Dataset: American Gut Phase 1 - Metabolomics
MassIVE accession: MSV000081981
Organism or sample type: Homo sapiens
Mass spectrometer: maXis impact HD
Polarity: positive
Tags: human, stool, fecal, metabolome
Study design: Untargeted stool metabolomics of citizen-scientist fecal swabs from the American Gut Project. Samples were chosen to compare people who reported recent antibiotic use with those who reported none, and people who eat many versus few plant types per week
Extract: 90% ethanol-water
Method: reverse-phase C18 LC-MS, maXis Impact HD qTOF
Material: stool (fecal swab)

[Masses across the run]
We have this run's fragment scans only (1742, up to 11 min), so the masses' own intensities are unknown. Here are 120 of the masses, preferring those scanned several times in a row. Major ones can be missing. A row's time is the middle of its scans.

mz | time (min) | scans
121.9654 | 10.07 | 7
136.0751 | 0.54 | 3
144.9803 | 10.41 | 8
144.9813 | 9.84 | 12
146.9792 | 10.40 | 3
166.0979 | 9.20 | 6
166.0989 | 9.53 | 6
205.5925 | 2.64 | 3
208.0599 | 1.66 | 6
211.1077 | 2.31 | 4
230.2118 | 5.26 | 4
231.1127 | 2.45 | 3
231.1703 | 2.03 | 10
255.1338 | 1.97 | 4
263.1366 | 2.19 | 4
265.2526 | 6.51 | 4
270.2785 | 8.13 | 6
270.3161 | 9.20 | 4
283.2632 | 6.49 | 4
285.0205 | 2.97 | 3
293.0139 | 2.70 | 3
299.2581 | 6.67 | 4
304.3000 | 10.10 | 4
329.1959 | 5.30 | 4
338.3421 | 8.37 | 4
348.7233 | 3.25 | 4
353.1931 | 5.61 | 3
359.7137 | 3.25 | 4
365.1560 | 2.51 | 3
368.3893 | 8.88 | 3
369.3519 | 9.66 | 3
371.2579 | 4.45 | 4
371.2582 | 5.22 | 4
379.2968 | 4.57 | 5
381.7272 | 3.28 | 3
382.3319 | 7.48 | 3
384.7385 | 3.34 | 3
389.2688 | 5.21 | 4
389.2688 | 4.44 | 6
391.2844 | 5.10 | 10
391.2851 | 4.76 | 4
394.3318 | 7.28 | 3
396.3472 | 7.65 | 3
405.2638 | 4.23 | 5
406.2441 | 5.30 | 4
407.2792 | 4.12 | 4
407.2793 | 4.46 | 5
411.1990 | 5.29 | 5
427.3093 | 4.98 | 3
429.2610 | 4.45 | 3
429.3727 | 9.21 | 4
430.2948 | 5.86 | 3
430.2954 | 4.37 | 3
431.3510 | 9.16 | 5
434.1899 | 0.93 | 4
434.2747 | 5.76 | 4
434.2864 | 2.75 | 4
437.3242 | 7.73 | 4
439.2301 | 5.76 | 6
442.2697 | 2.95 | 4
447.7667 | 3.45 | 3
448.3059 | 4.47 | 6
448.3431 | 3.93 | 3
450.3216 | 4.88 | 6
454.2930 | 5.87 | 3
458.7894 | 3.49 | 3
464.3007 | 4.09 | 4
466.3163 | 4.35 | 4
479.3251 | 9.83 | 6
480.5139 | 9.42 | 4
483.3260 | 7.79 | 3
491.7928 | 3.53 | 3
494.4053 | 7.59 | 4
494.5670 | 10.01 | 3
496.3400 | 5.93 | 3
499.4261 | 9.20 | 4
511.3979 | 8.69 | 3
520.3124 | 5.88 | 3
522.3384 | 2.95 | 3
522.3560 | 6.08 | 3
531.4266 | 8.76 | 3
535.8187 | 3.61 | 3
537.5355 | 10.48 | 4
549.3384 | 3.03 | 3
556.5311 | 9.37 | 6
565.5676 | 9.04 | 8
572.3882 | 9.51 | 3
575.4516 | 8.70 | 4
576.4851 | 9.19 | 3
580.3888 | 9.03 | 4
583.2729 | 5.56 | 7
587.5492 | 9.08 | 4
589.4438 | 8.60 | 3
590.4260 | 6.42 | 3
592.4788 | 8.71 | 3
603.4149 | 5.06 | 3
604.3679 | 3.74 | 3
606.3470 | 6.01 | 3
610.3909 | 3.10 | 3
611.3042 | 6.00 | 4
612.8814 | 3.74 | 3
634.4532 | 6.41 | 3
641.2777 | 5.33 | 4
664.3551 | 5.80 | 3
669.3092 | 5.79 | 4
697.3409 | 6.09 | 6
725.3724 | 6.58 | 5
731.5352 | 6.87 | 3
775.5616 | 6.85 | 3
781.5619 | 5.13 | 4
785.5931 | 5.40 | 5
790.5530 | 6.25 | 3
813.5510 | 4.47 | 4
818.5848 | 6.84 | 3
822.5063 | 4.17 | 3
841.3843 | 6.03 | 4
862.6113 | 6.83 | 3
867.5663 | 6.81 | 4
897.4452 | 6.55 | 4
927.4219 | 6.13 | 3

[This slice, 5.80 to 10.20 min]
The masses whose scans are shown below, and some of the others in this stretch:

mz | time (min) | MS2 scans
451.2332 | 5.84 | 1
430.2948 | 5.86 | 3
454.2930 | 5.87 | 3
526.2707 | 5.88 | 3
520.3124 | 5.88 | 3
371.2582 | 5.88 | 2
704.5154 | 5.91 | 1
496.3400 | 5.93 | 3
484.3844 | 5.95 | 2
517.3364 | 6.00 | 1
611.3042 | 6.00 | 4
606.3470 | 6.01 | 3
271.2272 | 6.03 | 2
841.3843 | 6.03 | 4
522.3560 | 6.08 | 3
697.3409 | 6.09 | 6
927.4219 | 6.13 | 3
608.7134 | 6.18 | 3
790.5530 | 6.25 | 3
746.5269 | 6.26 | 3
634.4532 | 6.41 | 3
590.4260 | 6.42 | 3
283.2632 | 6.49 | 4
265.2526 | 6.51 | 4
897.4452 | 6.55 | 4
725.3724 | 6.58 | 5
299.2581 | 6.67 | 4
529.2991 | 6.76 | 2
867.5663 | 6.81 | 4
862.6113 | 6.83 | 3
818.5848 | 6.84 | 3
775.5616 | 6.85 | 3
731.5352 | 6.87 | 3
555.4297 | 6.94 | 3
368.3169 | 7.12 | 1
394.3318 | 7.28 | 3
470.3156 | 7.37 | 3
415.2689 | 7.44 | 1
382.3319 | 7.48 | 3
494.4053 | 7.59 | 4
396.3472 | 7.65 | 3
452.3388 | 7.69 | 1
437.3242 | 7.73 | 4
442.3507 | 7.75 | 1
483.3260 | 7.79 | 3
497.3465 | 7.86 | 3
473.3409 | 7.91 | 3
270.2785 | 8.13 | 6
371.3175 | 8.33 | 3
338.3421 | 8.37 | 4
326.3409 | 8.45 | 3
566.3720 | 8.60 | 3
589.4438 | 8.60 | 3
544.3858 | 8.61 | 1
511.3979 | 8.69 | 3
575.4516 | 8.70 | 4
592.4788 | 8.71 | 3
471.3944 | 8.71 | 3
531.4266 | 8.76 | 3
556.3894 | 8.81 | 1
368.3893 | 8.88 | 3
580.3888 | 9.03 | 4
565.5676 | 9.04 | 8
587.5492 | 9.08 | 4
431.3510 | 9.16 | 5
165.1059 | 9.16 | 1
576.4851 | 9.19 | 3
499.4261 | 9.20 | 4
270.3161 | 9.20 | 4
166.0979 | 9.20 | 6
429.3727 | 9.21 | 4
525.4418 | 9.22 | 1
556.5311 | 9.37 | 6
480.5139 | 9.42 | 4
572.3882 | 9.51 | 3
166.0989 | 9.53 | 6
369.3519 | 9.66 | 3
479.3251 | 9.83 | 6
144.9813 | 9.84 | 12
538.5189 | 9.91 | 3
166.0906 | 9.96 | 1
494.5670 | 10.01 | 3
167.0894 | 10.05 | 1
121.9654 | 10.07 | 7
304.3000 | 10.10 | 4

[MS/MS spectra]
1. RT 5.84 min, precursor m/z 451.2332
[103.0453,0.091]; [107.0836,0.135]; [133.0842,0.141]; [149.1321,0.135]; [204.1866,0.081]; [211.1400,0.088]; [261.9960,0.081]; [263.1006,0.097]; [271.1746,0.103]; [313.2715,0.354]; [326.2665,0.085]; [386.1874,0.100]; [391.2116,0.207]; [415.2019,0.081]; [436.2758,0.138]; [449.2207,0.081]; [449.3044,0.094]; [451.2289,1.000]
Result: Mass differences fit C2H4O2 to 391.2116. By mass alone: 149.1321 C11H17+.

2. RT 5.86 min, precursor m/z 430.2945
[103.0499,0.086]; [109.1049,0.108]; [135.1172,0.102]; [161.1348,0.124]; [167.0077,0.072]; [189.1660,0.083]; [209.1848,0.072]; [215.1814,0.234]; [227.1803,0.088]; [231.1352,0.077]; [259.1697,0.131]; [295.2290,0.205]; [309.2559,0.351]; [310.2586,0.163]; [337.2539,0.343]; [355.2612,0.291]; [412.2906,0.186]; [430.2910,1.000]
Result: Mass differences fit C2H5NO2 to 355.2612. By mass alone: 135.1172 C10H15+, 103.0499 C3H7N2O2+.

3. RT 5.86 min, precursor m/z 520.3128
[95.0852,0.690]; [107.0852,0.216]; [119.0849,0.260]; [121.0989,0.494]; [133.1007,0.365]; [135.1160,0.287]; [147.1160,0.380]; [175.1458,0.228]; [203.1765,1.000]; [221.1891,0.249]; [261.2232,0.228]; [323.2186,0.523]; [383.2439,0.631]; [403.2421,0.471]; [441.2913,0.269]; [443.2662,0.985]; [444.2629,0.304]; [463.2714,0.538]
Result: Composition C25H46NO10+; not identified further. This scan alone may not settle the call.

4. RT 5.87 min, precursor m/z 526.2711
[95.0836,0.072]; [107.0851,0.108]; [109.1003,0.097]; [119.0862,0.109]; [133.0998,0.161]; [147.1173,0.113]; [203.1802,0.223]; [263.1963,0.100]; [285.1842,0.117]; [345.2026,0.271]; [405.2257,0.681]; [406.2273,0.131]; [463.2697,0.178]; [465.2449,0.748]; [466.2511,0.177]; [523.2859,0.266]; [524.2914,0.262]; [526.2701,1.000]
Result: By mass alone: 107.0851 C8H11+.

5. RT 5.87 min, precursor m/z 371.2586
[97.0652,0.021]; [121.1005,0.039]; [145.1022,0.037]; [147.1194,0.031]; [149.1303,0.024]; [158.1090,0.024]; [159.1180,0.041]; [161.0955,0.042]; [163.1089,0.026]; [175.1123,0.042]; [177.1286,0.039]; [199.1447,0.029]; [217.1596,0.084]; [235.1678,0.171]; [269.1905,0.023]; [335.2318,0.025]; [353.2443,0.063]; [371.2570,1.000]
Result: Composition C24H35O3+; not identified further. This scan alone may not settle the call.

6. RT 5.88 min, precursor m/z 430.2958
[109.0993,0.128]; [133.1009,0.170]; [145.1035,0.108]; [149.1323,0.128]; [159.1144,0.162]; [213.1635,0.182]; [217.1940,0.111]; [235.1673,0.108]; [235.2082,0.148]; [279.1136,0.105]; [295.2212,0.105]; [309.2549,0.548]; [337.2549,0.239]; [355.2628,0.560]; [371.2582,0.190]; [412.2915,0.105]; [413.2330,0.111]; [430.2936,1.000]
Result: Best ion formula, uncertain: C26H40NO4+.

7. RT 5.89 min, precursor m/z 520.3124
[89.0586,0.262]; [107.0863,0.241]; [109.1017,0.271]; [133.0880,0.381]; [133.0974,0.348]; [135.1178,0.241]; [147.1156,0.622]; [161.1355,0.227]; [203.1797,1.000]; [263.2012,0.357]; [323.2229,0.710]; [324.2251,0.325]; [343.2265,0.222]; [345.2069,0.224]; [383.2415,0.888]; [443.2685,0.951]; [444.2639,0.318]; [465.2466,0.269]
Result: By mass alone: 133.0974 C5H13N2O2+.

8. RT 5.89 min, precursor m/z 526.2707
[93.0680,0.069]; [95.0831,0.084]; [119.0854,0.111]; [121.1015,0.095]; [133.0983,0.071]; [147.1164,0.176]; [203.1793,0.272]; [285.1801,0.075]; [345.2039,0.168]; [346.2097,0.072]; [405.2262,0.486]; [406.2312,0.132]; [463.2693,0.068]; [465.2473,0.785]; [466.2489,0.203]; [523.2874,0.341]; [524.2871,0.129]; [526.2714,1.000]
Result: By mass alone: 147.1164 C11H15+, 121.1015 C9H13+, 119.0854 C9H11+.

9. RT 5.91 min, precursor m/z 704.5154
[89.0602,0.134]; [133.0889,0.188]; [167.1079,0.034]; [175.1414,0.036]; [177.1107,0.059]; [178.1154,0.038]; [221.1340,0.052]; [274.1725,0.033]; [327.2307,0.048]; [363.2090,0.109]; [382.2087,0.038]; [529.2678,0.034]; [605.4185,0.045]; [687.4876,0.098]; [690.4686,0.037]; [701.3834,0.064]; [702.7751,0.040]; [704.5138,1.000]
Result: Best ion formula, uncertain: C34H74NO13+.

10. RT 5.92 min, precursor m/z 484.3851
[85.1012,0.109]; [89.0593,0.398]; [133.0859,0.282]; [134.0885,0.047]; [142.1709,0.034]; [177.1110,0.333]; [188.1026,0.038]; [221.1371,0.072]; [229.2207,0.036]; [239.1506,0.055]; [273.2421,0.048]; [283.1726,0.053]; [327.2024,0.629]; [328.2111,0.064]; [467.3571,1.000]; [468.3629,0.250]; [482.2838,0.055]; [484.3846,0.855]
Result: [M+NH4]+ of C24H50O8; a weak lead is CCCCCCCCCCOCCOCCOCCOCCOCCOCCOCCO or something close to it. Class: Organooxygen compounds.

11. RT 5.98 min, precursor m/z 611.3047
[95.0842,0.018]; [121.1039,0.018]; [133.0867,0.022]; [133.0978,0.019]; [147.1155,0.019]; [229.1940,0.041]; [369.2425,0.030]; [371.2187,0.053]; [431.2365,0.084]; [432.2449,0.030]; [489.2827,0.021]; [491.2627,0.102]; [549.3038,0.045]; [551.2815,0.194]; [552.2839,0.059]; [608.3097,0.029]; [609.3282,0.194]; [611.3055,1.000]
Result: Best ion formula, uncertain: C29H48NaO12+. This scan alone may not settle the call.

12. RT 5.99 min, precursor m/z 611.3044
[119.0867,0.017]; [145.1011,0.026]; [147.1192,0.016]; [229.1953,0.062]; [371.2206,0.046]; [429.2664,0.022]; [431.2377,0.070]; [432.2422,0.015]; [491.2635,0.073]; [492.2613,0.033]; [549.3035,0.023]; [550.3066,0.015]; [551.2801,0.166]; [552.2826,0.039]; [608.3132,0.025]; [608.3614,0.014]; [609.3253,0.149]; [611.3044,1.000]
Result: Best ion formula, uncertain: C29H48NaO12+. This scan alone may not settle the call.

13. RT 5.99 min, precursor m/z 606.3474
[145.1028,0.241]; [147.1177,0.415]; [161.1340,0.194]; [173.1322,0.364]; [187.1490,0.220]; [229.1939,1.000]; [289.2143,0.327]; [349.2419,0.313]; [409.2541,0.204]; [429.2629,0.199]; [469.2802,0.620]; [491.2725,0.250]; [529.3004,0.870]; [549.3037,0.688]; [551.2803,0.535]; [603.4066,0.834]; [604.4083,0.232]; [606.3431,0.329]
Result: Best ion formula, uncertain: C29H52NO12+. This scan alone may not settle the call.

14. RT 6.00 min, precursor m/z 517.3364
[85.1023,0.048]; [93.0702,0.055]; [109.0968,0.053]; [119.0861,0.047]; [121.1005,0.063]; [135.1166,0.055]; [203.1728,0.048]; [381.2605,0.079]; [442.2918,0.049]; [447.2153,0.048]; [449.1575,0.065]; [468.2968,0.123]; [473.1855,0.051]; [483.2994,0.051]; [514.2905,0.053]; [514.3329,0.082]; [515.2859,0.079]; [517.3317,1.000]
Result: By mass alone: 135.1166 C10H15+, 121.1005 C9H13+, 93.0702 C7H9+.

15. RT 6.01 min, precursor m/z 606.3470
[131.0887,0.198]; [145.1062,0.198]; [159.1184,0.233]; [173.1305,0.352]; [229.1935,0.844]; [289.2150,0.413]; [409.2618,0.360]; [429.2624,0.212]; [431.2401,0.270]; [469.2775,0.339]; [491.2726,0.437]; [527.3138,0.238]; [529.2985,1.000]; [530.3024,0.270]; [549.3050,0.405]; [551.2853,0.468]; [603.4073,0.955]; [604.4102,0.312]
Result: Best ion formula, uncertain: C29H52NO12+. This scan alone may not settle the call.

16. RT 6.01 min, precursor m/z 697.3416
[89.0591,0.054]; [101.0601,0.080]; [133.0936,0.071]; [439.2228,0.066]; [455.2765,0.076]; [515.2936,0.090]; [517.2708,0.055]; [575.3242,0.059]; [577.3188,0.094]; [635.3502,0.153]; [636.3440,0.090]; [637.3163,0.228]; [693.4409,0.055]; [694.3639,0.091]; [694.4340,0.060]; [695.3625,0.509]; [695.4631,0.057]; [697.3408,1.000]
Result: Best ion formula, uncertain: C33H54NaO14+. This scan alone may not settle the call.

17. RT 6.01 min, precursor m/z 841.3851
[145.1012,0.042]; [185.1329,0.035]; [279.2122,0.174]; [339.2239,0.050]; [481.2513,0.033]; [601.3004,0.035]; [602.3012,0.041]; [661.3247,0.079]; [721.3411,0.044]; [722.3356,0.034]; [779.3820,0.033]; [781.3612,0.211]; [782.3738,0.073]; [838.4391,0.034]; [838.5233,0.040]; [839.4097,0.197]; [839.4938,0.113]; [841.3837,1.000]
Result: Best ion formula, uncertain: C39H62NaO18+. This ion alone may not settle the call.

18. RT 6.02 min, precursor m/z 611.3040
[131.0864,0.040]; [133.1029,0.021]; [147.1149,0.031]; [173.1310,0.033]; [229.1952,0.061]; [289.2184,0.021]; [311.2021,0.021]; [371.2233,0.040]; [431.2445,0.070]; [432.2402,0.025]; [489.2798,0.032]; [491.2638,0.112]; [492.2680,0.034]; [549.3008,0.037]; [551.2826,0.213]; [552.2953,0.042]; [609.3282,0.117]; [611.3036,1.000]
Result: Best ion formula, uncertain: C29H48NaO12+. This scan alone may not settle the call.

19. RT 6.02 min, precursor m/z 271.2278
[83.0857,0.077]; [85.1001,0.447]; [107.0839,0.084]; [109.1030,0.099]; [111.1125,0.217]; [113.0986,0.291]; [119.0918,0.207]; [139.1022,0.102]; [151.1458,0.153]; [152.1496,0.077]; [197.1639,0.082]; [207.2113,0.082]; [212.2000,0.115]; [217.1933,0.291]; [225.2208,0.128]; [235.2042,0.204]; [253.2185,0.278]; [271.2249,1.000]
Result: Best ion formula, uncertain: C16H31O3+. This scan alone may not settle the call.

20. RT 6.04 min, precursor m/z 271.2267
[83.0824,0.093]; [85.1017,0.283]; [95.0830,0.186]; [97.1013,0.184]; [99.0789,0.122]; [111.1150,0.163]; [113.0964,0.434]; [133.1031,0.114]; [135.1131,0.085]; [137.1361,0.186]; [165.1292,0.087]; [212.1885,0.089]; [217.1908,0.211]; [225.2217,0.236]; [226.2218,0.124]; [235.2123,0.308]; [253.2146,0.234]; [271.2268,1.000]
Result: Composition C16H31O3+; not identified further. This scan alone may not settle the call.

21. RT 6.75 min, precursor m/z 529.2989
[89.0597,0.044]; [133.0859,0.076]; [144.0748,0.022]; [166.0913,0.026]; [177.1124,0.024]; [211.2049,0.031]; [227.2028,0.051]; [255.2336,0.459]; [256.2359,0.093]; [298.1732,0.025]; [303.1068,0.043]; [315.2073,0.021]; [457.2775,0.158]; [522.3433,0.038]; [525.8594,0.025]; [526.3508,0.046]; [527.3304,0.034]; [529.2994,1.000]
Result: By mass alone: 133.0859 C6H13O3+, 89.0597 C4H9O2+.

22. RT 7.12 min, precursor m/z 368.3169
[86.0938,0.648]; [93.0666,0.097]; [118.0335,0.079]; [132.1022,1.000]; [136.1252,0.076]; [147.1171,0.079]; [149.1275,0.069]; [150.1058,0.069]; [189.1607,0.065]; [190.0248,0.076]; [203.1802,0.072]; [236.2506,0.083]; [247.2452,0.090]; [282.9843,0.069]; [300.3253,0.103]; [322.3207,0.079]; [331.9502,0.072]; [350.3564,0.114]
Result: Likely formula C22H41NO3 ([M+H]+, ion C22H42NO3+). Class: Carboxylic acids and derivatives.

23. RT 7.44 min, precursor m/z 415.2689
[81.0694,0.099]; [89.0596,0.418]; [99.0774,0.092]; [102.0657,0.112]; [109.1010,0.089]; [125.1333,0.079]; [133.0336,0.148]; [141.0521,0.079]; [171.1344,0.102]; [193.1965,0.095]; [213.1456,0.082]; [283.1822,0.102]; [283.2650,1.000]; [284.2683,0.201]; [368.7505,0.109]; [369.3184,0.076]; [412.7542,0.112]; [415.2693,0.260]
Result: By mass alone: 109.1010 C8H13+, 102.0657 C3H8N3O+, 89.0596 C4H9O2+, 81.0694 C6H9+.

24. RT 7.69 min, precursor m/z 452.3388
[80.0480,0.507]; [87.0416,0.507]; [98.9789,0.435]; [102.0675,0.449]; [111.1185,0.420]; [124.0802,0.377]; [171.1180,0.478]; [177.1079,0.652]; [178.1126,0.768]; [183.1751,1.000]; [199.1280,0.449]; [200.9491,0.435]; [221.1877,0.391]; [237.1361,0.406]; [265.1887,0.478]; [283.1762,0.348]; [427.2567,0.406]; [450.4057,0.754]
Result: Best ion formula, uncertain: C26H46NO5+. This scan alone may not settle the call.

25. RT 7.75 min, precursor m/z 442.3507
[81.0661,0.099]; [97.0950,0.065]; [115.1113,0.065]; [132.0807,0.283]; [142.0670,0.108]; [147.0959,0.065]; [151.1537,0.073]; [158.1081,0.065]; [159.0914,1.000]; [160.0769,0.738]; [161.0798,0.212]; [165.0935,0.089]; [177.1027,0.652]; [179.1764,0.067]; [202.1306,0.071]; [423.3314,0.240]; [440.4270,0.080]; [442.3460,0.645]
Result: Likely formula C28H44N2O2 ([M+H]+, ion C28H45N2O2+). What was isolated is the M+1 isotope of that ion.

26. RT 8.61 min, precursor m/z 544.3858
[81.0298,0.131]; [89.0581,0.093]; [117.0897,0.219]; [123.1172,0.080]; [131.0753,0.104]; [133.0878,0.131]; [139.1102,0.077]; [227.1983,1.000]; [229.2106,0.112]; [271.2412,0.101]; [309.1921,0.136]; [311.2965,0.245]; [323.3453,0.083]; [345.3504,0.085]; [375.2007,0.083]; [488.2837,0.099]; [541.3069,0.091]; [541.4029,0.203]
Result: By mass alone: 123.1172 C9H15+.

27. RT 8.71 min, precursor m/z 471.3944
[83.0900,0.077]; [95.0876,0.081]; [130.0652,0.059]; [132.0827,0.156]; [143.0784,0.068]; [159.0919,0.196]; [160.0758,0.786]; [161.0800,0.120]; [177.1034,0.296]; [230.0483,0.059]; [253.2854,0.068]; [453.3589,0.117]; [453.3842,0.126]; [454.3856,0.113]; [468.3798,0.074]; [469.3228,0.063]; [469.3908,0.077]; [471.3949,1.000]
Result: [M+H]+ of C30H50N2O2; a weak lead is N-arachinoyl-5-hydroxytryptamide, CCCCCCCCCCCCCCCCCCCC(=O)NCCc1c[nH]c2ccc(O)cc12 or something close to it. This scan alone may not settle the call.
Ranked candidates for C30H50N2O2 [M+H]+:
35% N-arachinoyl-5-hydroxytryptamide, CCCCCCCCCCCCCCCCCCCC(=O)NCCc1c[nH]c2ccc(O)cc12
65% something else

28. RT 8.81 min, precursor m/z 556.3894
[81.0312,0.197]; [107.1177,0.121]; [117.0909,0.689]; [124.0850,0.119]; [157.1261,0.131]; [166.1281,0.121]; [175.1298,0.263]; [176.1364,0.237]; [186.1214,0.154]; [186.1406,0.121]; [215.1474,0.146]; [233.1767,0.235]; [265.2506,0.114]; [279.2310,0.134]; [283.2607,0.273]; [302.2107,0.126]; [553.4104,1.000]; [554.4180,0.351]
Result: By mass alone: 117.0909 C6H13O2+.

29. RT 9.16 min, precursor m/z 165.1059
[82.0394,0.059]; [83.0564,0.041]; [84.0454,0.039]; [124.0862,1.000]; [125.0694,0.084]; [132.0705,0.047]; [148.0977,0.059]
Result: No confident match or formula.

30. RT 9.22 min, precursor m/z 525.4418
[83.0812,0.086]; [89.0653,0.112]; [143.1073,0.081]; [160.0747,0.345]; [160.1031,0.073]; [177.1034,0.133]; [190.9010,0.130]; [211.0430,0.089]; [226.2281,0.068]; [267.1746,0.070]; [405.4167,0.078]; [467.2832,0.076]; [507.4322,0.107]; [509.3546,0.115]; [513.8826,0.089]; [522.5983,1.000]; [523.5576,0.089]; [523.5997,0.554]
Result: Likely formula C34H56N2O2 ([M+H]+, ion C34H57N2O2+). Some main peaks are unassigned, so the spectrum may be mixed.

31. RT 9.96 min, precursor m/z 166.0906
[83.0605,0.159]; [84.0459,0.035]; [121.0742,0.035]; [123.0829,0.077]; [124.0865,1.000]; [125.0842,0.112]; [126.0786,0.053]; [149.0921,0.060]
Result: No annotation.

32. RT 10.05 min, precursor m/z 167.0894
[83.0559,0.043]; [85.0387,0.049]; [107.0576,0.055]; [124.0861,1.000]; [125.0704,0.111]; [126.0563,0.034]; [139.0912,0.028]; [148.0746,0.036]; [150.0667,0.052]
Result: Best ion formula, uncertain: C9H12NO2+. What was isolated is the M+1 isotope of that ion.

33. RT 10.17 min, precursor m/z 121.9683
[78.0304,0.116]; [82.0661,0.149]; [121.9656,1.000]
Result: Reads as inorganic or metal-containing ion. This scan alone may not settle the call.

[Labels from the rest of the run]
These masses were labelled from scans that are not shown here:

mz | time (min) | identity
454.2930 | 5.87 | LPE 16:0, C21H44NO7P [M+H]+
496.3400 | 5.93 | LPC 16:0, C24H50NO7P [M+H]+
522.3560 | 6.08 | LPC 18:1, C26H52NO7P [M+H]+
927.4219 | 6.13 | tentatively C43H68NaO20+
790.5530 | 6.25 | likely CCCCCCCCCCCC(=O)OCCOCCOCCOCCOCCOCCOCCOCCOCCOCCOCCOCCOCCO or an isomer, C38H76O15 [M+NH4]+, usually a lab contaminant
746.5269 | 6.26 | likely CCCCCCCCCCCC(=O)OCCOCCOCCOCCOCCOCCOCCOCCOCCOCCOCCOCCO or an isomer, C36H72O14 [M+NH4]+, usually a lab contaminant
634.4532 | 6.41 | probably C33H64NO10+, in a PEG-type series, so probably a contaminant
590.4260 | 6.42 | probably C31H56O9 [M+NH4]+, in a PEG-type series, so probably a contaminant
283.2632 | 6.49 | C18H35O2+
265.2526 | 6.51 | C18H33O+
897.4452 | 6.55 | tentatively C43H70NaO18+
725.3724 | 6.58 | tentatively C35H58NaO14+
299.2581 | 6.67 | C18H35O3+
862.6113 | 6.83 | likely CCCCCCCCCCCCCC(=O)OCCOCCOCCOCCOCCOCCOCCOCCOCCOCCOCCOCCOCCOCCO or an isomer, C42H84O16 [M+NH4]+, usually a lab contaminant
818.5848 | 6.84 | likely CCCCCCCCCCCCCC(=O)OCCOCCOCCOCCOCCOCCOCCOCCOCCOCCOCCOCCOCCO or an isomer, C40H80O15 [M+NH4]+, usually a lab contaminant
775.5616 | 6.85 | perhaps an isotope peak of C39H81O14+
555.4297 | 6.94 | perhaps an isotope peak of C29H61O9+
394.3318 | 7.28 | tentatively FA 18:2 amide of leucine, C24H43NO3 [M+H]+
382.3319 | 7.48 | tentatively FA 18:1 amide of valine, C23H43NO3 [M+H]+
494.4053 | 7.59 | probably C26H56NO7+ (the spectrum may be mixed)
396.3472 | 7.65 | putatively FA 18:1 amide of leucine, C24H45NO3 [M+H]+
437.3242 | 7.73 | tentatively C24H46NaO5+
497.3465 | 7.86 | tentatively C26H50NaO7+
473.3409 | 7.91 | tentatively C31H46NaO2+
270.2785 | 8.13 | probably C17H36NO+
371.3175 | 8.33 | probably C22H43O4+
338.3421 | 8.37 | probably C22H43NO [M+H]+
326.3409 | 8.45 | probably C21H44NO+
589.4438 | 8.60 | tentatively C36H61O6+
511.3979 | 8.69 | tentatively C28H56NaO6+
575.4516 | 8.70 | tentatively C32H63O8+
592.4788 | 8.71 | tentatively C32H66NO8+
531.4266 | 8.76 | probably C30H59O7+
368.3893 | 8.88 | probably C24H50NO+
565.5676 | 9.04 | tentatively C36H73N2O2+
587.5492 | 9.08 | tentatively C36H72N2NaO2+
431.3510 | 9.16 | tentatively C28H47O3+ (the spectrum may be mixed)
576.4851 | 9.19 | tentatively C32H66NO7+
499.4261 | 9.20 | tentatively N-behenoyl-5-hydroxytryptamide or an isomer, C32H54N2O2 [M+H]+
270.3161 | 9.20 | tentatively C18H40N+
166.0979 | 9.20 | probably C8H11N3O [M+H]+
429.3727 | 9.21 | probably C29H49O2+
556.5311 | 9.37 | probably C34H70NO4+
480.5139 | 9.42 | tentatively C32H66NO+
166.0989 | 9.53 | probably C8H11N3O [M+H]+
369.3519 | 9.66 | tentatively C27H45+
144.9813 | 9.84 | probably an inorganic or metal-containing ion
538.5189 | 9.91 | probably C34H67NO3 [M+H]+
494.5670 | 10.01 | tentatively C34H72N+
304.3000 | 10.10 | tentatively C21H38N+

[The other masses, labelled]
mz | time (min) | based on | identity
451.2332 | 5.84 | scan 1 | unassigned
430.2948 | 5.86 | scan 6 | tentatively C26H40NO4+
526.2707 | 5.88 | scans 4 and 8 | unassigned
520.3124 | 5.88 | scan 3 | probably C25H46NO10+
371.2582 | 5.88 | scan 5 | probably C24H35O3+
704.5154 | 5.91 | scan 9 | tentatively C34H74NO13+
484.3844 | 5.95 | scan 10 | tentatively CCCCCCCCCCOCCOCCOCCOCCOCCOCCOCCO or an isomer, C24H50O8 [M+NH4]+, usually a lab contaminant
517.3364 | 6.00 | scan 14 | unassigned
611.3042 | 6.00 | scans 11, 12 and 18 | tentatively C29H48NaO12+
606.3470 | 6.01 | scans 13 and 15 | tentatively C29H52NO12+
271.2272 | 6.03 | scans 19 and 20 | tentatively C16H31O3+
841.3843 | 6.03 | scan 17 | tentatively C39H62NaO18+
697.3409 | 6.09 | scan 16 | tentatively C33H54NaO14+
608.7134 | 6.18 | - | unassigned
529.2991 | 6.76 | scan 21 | unassigned
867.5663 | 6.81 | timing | probably [M+Na]+ of the molecule that gives 862.6113 (C42H84O16), usually a lab contaminant
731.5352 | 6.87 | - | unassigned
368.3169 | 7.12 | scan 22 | probably C22H41NO3 [M+H]+
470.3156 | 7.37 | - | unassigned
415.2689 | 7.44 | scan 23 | unassigned
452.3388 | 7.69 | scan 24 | tentatively C26H46NO5+
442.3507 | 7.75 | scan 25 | perhaps an isotope peak of C28H45N2O2+
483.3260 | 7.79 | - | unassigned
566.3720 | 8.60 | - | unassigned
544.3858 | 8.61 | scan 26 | unassigned
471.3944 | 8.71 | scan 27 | tentatively N-arachinoyl-5-hydroxytryptamide or an isomer, C30H50N2O2 [M+H]+
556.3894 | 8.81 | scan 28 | unassigned
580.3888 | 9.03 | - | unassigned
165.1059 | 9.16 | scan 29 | unassigned
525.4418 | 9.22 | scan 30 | probably C34H56N2O2 [M+H]+ (the spectrum may be mixed)
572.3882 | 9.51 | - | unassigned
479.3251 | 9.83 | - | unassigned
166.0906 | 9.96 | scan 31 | unassigned
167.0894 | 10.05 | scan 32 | perhaps an isotope peak of C9H12NO2+
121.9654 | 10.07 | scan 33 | probably an inorganic or metal-containing ion

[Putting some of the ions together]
- At 6.83 min, 2 masses probably come from one molecule, likely CCCCCCCCCCCCCC(=O)OCCOCCOCCOCCOCCOCCOCCOCCOCCOCCOCCOCCOCCOCCO or an isomer (C42H84O16), usually a lab contaminant: 862.6113 [M+NH4]+ and 867.5663 [M+Na]+.